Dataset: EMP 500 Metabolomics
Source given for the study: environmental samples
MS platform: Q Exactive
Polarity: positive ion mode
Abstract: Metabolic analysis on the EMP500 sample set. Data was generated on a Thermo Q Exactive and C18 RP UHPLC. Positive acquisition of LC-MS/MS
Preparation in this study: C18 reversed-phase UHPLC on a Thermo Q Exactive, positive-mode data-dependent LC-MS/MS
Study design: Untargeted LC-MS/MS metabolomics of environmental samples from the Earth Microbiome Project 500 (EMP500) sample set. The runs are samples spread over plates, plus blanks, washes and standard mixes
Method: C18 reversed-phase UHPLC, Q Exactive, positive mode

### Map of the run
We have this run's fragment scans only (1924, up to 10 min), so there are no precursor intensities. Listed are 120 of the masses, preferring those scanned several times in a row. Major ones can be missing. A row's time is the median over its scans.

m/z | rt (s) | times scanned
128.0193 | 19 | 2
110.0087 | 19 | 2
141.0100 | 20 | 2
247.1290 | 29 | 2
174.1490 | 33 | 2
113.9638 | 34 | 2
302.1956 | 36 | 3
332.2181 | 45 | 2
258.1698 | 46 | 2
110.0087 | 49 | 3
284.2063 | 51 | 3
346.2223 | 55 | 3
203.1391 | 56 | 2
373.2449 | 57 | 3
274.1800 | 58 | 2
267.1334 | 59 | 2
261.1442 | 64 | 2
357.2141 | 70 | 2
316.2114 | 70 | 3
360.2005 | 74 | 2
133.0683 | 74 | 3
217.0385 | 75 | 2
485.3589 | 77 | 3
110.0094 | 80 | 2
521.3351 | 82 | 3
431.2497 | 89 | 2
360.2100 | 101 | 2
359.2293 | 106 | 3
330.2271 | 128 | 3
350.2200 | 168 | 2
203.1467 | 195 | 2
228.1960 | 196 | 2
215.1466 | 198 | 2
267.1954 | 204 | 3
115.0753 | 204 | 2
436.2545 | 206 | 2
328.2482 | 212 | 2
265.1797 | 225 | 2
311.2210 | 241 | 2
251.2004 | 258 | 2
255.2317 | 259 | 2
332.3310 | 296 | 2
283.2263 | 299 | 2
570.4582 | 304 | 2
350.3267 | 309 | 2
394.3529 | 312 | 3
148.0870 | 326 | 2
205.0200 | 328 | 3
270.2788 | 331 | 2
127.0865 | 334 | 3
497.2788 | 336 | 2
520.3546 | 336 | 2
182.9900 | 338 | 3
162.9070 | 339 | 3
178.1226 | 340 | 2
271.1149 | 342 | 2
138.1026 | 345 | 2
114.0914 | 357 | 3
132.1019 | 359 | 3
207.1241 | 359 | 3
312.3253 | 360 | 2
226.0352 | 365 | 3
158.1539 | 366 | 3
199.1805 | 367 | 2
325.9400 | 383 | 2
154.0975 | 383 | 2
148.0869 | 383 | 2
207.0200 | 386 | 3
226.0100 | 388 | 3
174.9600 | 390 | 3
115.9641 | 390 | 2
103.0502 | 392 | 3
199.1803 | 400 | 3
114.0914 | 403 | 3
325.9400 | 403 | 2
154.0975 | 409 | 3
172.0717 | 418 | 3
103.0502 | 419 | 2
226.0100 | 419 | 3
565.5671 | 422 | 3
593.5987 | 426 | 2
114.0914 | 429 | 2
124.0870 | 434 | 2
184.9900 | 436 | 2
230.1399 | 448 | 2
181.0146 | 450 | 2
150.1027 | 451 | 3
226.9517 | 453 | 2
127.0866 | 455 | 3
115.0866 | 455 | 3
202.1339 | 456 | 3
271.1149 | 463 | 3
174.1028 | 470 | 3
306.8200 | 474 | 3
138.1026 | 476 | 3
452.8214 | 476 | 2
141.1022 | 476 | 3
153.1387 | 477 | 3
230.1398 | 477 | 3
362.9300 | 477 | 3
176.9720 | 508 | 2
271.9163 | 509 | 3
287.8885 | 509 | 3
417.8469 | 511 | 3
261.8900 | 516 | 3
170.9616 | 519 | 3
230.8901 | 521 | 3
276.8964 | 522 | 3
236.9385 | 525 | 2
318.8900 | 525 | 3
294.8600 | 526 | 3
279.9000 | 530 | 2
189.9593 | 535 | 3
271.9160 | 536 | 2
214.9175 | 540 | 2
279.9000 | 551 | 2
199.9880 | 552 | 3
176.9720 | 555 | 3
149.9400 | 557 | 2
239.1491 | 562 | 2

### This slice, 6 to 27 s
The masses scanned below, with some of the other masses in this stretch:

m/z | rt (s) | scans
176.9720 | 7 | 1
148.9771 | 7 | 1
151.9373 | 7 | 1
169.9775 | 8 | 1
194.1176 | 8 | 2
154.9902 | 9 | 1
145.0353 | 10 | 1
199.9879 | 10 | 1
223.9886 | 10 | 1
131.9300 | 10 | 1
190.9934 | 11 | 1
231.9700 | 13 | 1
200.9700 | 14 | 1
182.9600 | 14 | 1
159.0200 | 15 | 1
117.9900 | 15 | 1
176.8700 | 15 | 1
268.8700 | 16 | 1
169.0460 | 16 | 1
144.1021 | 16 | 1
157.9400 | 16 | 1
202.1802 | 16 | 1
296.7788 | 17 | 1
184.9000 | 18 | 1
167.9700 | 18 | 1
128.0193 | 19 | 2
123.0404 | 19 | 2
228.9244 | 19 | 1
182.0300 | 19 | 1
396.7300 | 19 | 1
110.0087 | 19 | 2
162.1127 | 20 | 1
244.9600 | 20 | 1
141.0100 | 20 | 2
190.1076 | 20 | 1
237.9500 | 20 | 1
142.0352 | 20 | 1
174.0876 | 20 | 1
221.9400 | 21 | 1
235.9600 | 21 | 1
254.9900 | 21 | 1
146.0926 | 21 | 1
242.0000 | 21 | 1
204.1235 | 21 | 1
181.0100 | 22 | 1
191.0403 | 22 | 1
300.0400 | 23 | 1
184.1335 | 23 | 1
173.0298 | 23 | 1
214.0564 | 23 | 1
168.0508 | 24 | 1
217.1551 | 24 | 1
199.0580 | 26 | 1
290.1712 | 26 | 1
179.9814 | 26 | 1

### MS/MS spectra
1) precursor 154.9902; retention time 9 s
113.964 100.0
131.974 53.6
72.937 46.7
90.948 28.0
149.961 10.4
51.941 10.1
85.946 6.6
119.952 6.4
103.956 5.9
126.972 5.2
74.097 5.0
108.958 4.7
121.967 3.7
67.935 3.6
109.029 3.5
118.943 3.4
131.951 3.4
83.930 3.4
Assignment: Likely inorganic or metal-containing ion. Estimated probability 0.80.

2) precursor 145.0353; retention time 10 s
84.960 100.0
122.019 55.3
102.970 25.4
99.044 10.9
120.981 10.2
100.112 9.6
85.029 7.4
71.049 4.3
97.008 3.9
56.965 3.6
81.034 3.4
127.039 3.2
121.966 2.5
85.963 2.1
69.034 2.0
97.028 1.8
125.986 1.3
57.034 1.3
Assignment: Small ions: 85.029 C4H5O2+. No formula scored well. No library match.

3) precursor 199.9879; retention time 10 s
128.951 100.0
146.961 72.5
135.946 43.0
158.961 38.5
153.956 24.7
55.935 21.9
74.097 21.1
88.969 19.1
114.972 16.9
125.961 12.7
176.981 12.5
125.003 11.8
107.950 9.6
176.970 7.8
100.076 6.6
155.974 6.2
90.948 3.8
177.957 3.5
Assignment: Likely inorganic or metal-containing ion. Estimated probability 0.80.

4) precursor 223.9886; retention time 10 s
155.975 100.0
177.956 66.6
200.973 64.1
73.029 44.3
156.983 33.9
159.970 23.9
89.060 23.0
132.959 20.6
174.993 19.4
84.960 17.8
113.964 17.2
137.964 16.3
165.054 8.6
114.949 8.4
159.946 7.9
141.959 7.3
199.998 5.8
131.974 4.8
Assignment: Likely inorganic or metal-containing ion. Estimated probability 0.80.

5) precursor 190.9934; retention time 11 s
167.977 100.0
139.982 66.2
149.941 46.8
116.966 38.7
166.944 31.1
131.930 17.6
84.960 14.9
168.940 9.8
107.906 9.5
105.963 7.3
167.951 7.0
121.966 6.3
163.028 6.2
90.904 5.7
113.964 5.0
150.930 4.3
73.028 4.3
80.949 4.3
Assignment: Likely inorganic or metal-containing ion. Estimated probability 0.80.

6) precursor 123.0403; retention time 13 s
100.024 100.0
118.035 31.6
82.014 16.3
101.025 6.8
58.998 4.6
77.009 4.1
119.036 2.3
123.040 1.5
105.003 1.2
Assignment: Likely magnesium adduct ion: MgC4H7N2O+. Estimated probability 0.89.

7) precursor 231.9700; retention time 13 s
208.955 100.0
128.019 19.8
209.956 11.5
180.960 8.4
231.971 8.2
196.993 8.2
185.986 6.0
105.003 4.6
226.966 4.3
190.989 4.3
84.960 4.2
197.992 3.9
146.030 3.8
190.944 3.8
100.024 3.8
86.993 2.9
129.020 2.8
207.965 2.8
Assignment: Likely inorganic or metal-containing ion. Estimated probability 0.80.

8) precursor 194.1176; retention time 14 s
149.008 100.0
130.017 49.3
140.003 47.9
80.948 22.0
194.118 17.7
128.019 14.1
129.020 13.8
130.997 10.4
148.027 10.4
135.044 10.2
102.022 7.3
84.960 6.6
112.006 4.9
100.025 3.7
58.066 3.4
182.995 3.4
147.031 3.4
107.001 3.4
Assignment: Composition C11H16NO2+; not identified further. A better scan would help confirm this. Much of the strong signal is not assigned to this ion.

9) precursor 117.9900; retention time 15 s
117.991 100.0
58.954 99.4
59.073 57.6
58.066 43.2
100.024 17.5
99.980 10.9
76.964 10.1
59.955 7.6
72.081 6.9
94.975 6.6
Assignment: Likely magnesium adduct ion: MgC2H5NOCl+. Estimated probability 0.74.

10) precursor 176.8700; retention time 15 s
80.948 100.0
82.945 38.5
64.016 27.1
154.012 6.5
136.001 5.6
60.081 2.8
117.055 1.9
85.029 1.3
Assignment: Likely inorganic or metal-containing ion. A better scan would help confirm this. Estimated probability 0.77.

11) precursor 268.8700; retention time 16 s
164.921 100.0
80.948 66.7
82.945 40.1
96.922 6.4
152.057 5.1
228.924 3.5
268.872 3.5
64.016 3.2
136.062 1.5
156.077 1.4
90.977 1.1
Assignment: Likely inorganic or metal-containing ion. Estimated probability 0.80.

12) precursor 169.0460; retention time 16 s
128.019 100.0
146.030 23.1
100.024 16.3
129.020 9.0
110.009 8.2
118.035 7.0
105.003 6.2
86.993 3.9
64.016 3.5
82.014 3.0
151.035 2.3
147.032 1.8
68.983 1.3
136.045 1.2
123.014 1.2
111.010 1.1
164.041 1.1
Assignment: Likely magnesium adduct ion: MgC5H9N2O3+. Estimated probability 0.93.

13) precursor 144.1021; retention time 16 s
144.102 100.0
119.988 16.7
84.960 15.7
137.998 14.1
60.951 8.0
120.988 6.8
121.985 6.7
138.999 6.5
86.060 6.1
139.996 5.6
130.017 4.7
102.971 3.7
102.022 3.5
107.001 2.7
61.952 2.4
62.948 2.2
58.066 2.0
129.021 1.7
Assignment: Tentative composition C7H14NO2+.

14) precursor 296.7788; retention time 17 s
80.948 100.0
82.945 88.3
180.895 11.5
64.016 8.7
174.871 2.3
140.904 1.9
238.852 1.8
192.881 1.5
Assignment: Likely inorganic or metal-containing ion. Estimated probability 0.80.

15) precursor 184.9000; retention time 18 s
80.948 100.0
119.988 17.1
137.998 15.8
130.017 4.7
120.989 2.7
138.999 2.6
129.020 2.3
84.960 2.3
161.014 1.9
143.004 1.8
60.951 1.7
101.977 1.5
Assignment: Likely inorganic or metal-containing ion. Estimated probability 0.80.

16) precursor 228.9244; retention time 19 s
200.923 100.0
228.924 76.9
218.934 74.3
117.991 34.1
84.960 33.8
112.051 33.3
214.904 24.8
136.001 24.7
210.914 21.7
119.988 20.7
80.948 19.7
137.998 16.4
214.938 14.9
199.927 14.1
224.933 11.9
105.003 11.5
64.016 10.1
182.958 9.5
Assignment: Likely inorganic or metal-containing ion. Estimated probability 0.80.

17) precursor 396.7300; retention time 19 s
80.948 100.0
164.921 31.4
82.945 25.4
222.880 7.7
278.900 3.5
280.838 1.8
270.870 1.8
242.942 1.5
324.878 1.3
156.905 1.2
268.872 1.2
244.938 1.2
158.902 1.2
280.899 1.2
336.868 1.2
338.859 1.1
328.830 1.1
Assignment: Likely inorganic or metal-containing ion. Estimated probability 0.80.

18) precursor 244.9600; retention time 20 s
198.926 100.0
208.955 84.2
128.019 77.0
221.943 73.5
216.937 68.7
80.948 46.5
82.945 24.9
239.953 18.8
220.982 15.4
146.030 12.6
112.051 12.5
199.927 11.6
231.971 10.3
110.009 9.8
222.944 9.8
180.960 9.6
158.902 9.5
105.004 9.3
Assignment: Likely inorganic or metal-containing ion. Estimated probability 0.80.

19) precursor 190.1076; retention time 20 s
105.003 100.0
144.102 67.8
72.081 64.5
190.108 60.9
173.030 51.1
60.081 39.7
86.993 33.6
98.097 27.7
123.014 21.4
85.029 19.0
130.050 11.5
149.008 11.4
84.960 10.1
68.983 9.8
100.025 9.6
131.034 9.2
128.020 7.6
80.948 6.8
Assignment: Composition C8H16NO4+; not identified further. Estimated probability 0.99.
Assigned peaks:
- 190.108 precursor
- 144.102 C7H14NO2+
- 131.034 C5H7O4+
- 130.050 C5H8NO3+
- 98.097 C6H12N+
- 85.029 C4H5O2+
- 72.081 C4H10N+
- 60.081 C3H10N+

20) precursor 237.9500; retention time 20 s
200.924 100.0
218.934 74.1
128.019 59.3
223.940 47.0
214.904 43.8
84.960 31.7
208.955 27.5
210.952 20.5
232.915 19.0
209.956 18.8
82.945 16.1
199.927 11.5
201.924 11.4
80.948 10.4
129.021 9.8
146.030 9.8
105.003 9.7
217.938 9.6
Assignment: Likely inorganic or metal-containing ion. Estimated probability 0.80.

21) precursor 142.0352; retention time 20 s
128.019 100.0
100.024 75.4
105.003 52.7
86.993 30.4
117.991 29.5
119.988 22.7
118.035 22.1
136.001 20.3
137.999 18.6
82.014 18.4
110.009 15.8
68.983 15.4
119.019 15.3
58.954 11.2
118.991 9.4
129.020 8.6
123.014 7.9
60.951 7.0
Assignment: Likely magnesium adduct ion: MgC4H8NO3+. Estimated probability 0.70.

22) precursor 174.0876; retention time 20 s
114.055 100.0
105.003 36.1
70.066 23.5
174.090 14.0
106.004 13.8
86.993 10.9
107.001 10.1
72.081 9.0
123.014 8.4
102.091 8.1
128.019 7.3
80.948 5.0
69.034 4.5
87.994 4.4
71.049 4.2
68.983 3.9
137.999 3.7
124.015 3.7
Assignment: Ion C6H12N3O3+, likely [M+H]+ of C6H11N3O3; structure open. A better scan would help confirm this. Estimated probability 0.75.
Chance of each structure for C6H11N3O3 [M+H]+:
- 2-oxoarginine, N=C(N)NCCCC(=O)C(=O)O 13%
- something else 87%
Assigned peaks:
- 114.055 C5H8NO2+
- 102.091 C5H12NO+
- 72.081 C4H10N+
- 71.049 C4H7O+
- 70.066 C4H8N+
- 69.034 C4H5O+

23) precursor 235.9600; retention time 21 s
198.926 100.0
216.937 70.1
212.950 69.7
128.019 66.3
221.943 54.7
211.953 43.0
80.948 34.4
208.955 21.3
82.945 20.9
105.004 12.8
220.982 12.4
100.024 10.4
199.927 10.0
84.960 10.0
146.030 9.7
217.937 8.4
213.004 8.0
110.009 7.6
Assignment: Likely inorganic or metal-containing ion. Estimated probability 0.80.

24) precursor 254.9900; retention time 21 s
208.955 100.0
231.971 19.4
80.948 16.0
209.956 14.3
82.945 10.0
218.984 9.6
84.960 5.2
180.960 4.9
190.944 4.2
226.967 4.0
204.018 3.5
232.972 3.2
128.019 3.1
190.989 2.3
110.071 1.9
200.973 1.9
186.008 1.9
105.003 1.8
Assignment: Likely inorganic or metal-containing ion. Estimated probability 0.80.

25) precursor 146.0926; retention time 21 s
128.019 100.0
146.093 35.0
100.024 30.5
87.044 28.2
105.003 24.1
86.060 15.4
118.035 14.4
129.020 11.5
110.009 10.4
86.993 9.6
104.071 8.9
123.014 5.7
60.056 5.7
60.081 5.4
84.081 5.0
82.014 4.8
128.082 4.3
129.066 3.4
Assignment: Ion C5H12N3O2+, likely [M+H]+ of C5H11N3O2; structure open. Much of the strong signal is not assigned to this ion.

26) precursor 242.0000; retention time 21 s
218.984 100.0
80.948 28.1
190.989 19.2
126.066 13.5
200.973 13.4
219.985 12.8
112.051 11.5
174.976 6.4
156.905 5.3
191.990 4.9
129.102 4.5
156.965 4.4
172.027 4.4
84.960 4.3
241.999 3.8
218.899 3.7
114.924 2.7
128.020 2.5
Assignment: Likely inorganic or metal-containing ion. Estimated probability 0.80.

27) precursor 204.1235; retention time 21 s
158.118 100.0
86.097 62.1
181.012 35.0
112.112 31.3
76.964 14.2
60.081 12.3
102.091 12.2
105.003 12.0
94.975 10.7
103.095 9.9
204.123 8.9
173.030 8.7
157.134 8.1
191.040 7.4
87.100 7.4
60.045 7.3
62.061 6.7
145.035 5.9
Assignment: Composition C9H18NO4+; not identified further. Estimated probability 0.99. Class: Carboxylic acids and derivatives.
Assigned peaks:
- 204.123 precursor
- 158.118 C8H16NO2+
- 112.112 C7H14N+
- 102.091 C5H12NO+
- 86.097 C5H12N+
- 62.061 C2H8NO+
- 60.081 C3H10N+
- 60.045 C2H6NO+

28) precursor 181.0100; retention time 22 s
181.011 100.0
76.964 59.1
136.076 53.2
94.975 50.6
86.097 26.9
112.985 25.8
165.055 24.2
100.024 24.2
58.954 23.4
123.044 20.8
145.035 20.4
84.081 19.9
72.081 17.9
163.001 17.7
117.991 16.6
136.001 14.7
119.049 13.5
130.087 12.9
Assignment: Losses from the precursor: H2O to 163.001, HCl to 145.035. No formula scored well. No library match.

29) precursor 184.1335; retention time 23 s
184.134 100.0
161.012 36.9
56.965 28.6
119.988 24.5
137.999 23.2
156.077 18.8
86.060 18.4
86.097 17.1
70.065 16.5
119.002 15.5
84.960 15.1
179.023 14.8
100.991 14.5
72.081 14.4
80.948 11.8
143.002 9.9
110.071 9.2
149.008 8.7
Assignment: Tentative composition C10H18NO2+. Much of the strong signal is not assigned to this ion.

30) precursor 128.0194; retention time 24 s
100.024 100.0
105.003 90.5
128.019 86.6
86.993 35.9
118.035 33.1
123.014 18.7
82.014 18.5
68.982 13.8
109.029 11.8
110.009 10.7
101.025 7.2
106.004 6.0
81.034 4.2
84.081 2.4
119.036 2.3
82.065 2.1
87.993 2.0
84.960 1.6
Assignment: Likely magnesium adduct ion: MgC3H6NO3+. Estimated probability 0.73.

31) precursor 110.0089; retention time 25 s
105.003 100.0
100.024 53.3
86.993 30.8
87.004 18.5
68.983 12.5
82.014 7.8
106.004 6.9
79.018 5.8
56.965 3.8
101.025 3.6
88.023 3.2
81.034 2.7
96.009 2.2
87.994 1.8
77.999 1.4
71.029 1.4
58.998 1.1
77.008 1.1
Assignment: Likely magnesium adduct ion: MgC3H4NO2+. Estimated probability 0.88.

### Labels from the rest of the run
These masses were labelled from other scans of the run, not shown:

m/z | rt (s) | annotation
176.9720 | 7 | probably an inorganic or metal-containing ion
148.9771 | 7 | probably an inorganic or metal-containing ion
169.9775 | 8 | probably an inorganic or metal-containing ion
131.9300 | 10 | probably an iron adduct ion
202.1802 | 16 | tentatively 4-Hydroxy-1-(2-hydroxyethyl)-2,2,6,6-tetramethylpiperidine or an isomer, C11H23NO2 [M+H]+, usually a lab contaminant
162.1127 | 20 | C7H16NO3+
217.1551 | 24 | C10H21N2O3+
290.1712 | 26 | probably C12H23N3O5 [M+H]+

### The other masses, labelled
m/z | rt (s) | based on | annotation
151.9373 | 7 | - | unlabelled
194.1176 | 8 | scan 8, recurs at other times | probably C11H16NO2+ (the spectrum may be mixed) (perhaps background, or a peak's tail)
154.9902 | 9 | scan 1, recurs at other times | probably an inorganic or metal-containing ion (perhaps background, or a peak's tail)
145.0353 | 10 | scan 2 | unlabelled
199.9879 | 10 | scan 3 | probably an inorganic or metal-containing ion
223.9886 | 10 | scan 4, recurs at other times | probably an inorganic or metal-containing ion (perhaps background, or a peak's tail)
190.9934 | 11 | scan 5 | probably an inorganic or metal-containing ion
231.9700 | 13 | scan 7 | probably an inorganic or metal-containing ion
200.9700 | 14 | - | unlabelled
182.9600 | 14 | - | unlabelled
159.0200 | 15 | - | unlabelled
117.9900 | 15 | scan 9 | probably a magnesium adduct ion
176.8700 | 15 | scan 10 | probably an inorganic or metal-containing ion
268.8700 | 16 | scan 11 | probably an inorganic or metal-containing ion
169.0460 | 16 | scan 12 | probably a magnesium adduct ion
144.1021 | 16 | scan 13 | tentatively C7H14NO2+
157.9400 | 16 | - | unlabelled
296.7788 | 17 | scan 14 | probably an inorganic or metal-containing ion
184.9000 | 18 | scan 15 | probably an inorganic or metal-containing ion
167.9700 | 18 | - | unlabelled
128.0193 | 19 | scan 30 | probably a magnesium adduct ion
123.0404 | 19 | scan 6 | probably a magnesium adduct ion
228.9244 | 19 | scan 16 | probably an inorganic or metal-containing ion
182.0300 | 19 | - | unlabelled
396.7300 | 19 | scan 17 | probably an inorganic or metal-containing ion
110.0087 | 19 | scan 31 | probably a magnesium adduct ion
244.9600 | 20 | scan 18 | probably an inorganic or metal-containing ion
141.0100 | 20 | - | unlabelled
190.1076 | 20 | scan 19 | C8H16NO4+
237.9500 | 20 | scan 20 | probably an inorganic or metal-containing ion
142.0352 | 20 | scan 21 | probably a magnesium adduct ion
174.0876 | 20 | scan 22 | probably C6H11N3O3 [M+H]+
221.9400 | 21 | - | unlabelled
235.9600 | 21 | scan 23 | probably an inorganic or metal-containing ion
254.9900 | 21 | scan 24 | probably an inorganic or metal-containing ion
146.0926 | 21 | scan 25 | probably C5H11N3O2 [M+H]+ (the spectrum may be mixed)
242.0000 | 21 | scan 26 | probably an inorganic or metal-containing ion
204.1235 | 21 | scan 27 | C9H18NO4+
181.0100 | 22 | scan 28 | unlabelled
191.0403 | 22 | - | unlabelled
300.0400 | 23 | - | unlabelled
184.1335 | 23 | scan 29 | tentatively C10H18NO2+ (the spectrum may be mixed)
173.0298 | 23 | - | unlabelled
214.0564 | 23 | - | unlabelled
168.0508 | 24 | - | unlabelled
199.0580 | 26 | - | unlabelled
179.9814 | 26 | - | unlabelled